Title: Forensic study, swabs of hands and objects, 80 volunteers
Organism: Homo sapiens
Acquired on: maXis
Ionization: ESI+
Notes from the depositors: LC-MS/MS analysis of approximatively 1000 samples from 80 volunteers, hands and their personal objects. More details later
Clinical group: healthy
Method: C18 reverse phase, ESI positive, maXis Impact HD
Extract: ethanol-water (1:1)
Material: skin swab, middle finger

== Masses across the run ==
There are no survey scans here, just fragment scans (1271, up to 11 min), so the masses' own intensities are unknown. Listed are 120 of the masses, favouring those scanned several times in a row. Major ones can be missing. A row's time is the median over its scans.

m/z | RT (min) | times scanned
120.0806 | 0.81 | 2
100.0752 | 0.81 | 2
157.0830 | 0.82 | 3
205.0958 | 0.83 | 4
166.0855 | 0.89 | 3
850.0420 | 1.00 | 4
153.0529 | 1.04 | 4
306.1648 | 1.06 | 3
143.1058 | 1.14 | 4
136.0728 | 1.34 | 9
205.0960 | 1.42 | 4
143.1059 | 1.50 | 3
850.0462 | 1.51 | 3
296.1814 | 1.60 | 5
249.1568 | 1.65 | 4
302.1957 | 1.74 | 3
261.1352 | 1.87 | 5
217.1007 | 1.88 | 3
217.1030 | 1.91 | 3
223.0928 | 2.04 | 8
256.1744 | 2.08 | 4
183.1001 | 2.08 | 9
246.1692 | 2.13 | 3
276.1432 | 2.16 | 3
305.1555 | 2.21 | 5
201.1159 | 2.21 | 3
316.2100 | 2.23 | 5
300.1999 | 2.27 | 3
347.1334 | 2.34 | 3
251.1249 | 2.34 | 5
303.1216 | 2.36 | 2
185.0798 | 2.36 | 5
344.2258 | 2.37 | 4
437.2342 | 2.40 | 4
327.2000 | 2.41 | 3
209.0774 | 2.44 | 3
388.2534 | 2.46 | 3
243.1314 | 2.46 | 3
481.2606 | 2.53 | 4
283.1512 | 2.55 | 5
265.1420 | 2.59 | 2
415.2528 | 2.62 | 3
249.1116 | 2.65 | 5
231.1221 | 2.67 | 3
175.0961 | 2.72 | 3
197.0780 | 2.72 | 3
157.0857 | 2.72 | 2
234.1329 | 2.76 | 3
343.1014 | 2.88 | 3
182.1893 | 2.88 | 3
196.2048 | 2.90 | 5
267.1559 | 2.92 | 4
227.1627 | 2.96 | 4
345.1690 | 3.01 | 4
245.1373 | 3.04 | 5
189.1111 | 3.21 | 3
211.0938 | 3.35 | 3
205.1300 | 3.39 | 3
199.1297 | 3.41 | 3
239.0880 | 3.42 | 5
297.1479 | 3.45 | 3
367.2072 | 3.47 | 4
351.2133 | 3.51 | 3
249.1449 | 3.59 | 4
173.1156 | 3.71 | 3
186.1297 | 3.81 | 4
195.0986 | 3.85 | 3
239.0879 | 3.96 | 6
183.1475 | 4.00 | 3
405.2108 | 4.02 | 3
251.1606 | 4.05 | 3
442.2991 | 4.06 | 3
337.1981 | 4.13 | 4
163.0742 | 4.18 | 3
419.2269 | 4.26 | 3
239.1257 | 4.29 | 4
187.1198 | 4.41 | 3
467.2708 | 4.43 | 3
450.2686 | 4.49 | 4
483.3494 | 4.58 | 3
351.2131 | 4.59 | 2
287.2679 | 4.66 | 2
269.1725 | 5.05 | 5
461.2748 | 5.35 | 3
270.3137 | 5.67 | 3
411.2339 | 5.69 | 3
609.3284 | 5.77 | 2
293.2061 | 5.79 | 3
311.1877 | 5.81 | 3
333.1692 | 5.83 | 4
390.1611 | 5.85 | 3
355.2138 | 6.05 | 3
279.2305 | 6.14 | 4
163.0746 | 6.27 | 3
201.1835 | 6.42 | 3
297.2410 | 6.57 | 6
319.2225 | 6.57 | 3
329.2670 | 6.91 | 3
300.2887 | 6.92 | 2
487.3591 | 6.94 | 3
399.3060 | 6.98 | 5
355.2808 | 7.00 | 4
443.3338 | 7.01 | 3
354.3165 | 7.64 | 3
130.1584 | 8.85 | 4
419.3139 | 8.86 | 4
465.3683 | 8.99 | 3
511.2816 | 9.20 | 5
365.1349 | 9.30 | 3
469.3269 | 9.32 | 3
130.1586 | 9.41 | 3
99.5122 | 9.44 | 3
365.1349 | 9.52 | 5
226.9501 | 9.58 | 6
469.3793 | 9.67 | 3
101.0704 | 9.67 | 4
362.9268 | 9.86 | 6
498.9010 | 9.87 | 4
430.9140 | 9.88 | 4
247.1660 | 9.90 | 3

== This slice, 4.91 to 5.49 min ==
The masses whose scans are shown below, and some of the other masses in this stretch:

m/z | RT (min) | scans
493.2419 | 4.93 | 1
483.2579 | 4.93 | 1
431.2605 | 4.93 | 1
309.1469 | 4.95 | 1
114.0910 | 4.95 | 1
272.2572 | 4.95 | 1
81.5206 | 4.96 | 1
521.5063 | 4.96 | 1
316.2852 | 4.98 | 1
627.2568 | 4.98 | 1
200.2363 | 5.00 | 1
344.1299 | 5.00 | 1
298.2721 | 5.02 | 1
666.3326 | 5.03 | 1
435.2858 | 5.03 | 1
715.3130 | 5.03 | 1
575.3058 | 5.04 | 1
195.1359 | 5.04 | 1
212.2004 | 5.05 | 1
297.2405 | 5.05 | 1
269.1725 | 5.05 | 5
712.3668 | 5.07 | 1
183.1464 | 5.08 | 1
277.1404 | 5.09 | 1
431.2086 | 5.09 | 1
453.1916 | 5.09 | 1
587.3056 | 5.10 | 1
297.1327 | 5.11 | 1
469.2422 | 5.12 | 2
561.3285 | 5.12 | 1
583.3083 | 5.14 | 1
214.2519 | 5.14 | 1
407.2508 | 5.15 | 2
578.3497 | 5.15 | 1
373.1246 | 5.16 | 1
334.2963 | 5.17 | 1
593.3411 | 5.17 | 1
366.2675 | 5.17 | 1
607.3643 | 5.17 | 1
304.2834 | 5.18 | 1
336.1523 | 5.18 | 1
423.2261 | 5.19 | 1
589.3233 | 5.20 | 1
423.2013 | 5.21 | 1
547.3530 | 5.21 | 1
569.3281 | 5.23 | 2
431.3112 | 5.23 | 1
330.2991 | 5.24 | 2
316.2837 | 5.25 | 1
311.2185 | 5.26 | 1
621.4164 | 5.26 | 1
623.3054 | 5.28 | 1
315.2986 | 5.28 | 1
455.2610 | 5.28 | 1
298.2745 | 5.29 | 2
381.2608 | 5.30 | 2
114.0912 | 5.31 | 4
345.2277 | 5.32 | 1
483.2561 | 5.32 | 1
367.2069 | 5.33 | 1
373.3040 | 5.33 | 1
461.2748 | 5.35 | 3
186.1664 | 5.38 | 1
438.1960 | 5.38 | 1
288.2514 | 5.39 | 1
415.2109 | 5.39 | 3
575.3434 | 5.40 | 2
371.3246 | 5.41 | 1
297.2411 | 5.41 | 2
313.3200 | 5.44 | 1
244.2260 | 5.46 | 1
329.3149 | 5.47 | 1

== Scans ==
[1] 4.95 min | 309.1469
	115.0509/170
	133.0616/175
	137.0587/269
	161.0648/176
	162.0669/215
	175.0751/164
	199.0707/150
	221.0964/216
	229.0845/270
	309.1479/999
Best ion formula, uncertain: C20H21O3+.

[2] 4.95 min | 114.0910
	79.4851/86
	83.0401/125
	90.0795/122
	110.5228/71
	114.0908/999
Best ion formula, uncertain: C6H12NO+. This scan alone may not settle the call.

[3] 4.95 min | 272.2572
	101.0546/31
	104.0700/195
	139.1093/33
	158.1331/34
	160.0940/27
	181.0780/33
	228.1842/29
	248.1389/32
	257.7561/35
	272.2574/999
The ion is C16H34NO2+.

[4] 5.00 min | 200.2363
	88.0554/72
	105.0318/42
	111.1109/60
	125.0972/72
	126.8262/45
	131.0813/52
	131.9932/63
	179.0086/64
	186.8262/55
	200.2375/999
Best ion formula, uncertain: C13H30N+.

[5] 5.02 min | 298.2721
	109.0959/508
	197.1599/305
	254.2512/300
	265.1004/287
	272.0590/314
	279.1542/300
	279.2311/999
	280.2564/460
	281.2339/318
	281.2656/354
Best ion formula, uncertain: C18H36NO2+. Much of the strong signal is not assigned to this ion.

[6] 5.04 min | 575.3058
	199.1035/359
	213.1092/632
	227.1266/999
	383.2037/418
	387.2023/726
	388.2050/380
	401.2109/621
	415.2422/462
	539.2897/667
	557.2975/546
Mass differences fit H2O to 557.2975. Ranked ion formulas (unconfirmed): C32H44N2NaO6+ 0.14. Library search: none.

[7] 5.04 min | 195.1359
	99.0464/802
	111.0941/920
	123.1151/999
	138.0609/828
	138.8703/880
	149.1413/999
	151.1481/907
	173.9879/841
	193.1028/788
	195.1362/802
Best ion formula, uncertain: C12H19O2+. This scan alone may not settle the call. Much of the strong signal is not assigned to this ion.

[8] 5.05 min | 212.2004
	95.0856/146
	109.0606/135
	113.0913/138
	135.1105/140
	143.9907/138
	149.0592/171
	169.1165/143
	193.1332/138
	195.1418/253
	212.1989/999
Best ion formula, uncertain: C13H26NO+. Much of the strong signal is not assigned to this ion.

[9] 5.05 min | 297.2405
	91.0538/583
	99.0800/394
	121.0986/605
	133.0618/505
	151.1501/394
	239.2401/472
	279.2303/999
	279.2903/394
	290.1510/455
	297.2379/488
Best ion formula, uncertain: C18H33O3+. Much of the strong signal is not assigned to this ion.

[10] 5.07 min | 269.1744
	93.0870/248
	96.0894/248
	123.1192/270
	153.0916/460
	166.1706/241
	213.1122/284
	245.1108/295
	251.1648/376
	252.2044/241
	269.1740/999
Ion C15H25O4+, likely [M+H]+ of C15H24O4; structure open. Much of the strong signal is not assigned to this ion.

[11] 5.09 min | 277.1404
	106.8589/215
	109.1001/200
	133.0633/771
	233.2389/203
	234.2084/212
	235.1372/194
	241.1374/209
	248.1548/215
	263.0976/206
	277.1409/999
Best ion formula, uncertain: C14H22NaO4+. This ion alone may not settle the call. Much of the strong signal is not assigned to this ion.

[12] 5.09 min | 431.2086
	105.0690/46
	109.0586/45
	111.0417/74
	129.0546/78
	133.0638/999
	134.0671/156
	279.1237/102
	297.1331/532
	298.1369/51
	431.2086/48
Best ion formula, uncertain: C24H31O7+. This scan alone may not settle the call. Confidence 0.78.
Assigned peaks:
105.0690 C8H9+
129.0546 C6H9O3+
133.0638 C9H9O+
279.1237 C15H19O5+
297.1331 C15H21O6+
431.2086 C24H31O7+ (precursor)

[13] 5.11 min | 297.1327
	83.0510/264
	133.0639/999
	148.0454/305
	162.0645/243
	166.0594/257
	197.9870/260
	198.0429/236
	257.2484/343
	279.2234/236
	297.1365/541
Formula: undetermined. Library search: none.

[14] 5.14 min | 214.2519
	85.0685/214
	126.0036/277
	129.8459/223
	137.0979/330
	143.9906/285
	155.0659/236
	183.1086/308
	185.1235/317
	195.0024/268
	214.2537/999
Best ion formula, uncertain: C14H32N+. Much of the strong signal is not assigned to this ion.

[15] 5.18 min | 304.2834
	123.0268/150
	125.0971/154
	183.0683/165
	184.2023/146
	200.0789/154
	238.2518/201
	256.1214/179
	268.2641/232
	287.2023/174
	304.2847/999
Best ion formula, uncertain: C17H38NO3+. Much of the strong signal is not assigned to this ion.

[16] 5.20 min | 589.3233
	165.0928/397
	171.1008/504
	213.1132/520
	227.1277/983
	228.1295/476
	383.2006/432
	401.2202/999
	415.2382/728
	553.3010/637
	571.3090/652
Best ion formula, uncertain: C29H49O12+. This scan alone may not settle the call. Much of the strong signal is not assigned to this ion.

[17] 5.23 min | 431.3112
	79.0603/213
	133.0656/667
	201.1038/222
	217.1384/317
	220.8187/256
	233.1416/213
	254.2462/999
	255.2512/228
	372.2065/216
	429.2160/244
Best ion formula, uncertain: C22H43N2O6+. This scan alone may not settle the call. Much of the strong signal is not assigned to this ion.

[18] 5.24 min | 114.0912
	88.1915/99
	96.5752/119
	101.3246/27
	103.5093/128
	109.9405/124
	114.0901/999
The ion is C6H12NO+. This scan alone may not settle the call.

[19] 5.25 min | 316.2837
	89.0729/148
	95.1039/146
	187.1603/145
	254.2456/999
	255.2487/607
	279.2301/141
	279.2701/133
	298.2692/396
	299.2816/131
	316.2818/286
The ion is C18H38NO3+.

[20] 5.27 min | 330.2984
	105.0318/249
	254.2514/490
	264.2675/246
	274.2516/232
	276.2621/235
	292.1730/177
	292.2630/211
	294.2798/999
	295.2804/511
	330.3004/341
The ion is C19H40NO3+. Much of the strong signal is not assigned to this ion.

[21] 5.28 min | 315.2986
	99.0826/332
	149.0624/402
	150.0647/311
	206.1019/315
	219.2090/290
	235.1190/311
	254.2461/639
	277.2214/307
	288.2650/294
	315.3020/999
Best ion formula, uncertain: C18H39N2O2+. This ion alone may not settle the call. Much of the strong signal is not assigned to this ion.

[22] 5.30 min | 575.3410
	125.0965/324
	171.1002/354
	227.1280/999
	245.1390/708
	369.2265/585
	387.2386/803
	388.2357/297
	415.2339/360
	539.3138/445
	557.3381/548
Best ion formula, uncertain: C29H51O11+.

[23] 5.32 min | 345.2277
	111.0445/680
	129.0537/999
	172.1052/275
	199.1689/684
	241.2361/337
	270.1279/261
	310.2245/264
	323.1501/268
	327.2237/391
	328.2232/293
The ion is C18H33O6+. This scan alone may not settle the call. Much of the strong signal is not assigned to this ion.

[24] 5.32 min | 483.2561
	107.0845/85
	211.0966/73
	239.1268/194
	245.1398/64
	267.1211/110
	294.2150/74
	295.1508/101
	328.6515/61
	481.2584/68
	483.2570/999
Best ion formula, uncertain: C23H40NaO9+. This ion alone may not settle the call.

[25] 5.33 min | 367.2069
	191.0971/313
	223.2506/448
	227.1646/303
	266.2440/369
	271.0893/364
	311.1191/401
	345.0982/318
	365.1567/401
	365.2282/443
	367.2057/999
Best ion formula, uncertain: C18H32NaO6+. This ion alone may not settle the call. Much of the strong signal is not assigned to this ion.

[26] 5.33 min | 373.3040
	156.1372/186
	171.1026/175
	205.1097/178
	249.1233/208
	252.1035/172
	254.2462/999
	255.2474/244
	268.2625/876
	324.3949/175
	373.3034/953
The ion is C20H41N2O4+. This scan alone may not settle the call.

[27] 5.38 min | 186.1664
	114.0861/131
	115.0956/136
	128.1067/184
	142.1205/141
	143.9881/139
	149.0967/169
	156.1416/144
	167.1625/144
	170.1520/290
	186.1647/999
Formula: undetermined. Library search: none.

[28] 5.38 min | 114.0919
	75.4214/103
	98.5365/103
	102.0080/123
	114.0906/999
The ion is C6H12NO+. This scan alone may not settle the call.

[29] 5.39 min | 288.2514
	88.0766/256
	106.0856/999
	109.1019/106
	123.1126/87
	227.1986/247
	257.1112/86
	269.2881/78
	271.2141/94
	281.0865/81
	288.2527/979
Tentatively Lauryl diethanolamide, CCCCCCCCCCCC(=O)N(CCO)CCO or a related isomer (C16H33NO3, [M+H]+). Confidence 0.62.
Assigned peaks:
88.0766 C4H10NO+
106.0856 C4H12NO2+
109.1019 C8H13+
227.1986 C14H27O2+ (C2H7NO lost)
288.2527 C16H34NO3+ (precursor)

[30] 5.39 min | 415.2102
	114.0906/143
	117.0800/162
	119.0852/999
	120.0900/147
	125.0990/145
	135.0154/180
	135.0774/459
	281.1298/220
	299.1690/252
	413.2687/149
The ion is C24H31O6+. This scan alone may not settle the call. Much of the strong signal is not assigned to this ion.

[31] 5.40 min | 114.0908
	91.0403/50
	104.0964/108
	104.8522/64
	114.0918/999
The ion is C6H12NO+.

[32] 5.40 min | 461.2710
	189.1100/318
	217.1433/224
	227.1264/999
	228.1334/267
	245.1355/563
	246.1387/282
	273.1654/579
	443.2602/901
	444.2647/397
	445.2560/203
Mass differences fit H2O to 443.2602. Formula: undetermined. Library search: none.

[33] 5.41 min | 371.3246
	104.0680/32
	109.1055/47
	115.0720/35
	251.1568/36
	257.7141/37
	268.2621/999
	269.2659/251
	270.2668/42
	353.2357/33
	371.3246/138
The ion is C21H43N2O3+. This scan alone may not settle the call. Confidence 0.94.
Assigned peaks:
268.2621 C17H34NO+
371.3246 C21H43N2O3+ (precursor)

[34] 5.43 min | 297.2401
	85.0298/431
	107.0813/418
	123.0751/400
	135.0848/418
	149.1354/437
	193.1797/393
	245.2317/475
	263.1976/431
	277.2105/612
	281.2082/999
Best ion formula, uncertain: C18H33O3+. This scan alone may not settle the call. Much of the strong signal is not assigned to this ion.

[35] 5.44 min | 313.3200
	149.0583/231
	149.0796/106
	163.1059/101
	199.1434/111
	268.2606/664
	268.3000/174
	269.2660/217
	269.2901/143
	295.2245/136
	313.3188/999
Best ion formula, uncertain: C19H41N2O+. Much of the strong signal is not assigned to this ion.

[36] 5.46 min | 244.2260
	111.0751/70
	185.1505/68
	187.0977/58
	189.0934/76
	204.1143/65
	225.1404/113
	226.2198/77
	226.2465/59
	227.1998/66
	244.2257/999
Best ion formula, uncertain: C14H30NO2+.

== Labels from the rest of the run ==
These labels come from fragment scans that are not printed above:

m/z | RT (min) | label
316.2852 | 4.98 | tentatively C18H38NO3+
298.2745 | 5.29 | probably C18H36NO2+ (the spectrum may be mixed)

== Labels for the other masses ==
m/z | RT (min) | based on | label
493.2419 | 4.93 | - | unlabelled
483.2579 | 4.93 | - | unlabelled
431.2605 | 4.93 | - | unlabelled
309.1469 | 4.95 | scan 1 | tentatively C20H21O3+
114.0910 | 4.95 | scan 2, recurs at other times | tentatively C6H12NO+ (perhaps background, or a peak's tail)
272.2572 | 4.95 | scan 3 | probably C16H34NO2+
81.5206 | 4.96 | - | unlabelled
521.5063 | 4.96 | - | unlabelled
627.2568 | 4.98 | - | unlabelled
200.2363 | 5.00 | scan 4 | tentatively C13H30N+
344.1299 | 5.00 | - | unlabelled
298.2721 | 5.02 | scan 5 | tentatively C18H36NO2+ (the spectrum may be mixed)
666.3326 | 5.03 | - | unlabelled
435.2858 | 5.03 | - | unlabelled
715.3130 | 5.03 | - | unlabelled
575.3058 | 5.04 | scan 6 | unlabelled
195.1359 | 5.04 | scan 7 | tentatively C12H19O2+ (the spectrum may be mixed)
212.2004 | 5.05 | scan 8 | tentatively C13H26NO+ (the spectrum may be mixed)
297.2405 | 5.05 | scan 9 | tentatively C18H33O3+ (the spectrum may be mixed)
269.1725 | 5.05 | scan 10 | probably C15H24O4 [M+H]+ (the spectrum may be mixed)
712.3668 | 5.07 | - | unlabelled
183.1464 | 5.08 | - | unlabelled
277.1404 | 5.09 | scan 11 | tentatively C14H22NaO4+ (the spectrum may be mixed)
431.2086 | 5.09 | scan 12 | tentatively C24H31O7+
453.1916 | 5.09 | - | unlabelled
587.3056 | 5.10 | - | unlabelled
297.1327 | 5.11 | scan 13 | unlabelled
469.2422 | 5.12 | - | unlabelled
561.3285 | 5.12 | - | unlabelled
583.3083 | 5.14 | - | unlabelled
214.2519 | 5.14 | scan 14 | tentatively C14H32N+ (the spectrum may be mixed)
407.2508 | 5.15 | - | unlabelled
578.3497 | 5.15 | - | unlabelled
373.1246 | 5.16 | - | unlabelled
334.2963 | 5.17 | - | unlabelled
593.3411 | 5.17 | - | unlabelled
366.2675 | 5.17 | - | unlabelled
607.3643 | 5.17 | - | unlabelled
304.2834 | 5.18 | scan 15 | tentatively C17H38NO3+ (the spectrum may be mixed)
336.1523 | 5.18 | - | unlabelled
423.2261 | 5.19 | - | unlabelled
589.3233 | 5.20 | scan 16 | tentatively C29H49O12+ (the spectrum may be mixed)
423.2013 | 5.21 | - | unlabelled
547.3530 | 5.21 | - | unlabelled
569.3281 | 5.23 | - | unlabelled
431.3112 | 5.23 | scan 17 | tentatively C22H43N2O6+ (the spectrum may be mixed)
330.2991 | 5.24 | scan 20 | probably C19H40NO3+ (the spectrum may be mixed)
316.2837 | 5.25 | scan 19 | probably C18H38NO3+
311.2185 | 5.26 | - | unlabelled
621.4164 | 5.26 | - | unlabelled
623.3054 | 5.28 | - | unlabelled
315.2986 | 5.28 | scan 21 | tentatively C18H39N2O2+ (the spectrum may be mixed)
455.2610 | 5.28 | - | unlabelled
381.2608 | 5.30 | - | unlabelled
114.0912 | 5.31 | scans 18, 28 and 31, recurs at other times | probably C6H12NO+ (perhaps background, or a peak's tail)
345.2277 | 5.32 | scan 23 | probably C18H33O6+ (the spectrum may be mixed)
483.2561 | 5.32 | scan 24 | tentatively C23H40NaO9+
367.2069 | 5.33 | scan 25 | tentatively C18H32NaO6+ (the spectrum may be mixed)
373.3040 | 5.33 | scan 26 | probably C20H41N2O4+
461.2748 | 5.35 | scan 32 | unlabelled
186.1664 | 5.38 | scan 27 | unlabelled
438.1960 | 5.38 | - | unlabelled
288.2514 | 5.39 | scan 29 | tentatively Lauryl diethanolamide or an isomer, C16H33NO3 [M+H]+, usually a lab contaminant
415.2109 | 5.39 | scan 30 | probably C24H31O6+ (the spectrum may be mixed)
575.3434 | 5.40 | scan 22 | tentatively C29H51O11+
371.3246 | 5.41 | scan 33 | probably C21H43N2O3+
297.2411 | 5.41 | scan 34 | tentatively C18H33O3+ (the spectrum may be mixed)
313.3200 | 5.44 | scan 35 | tentatively C19H41N2O+ (the spectrum may be mixed)
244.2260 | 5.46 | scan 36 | tentatively C14H30NO2+
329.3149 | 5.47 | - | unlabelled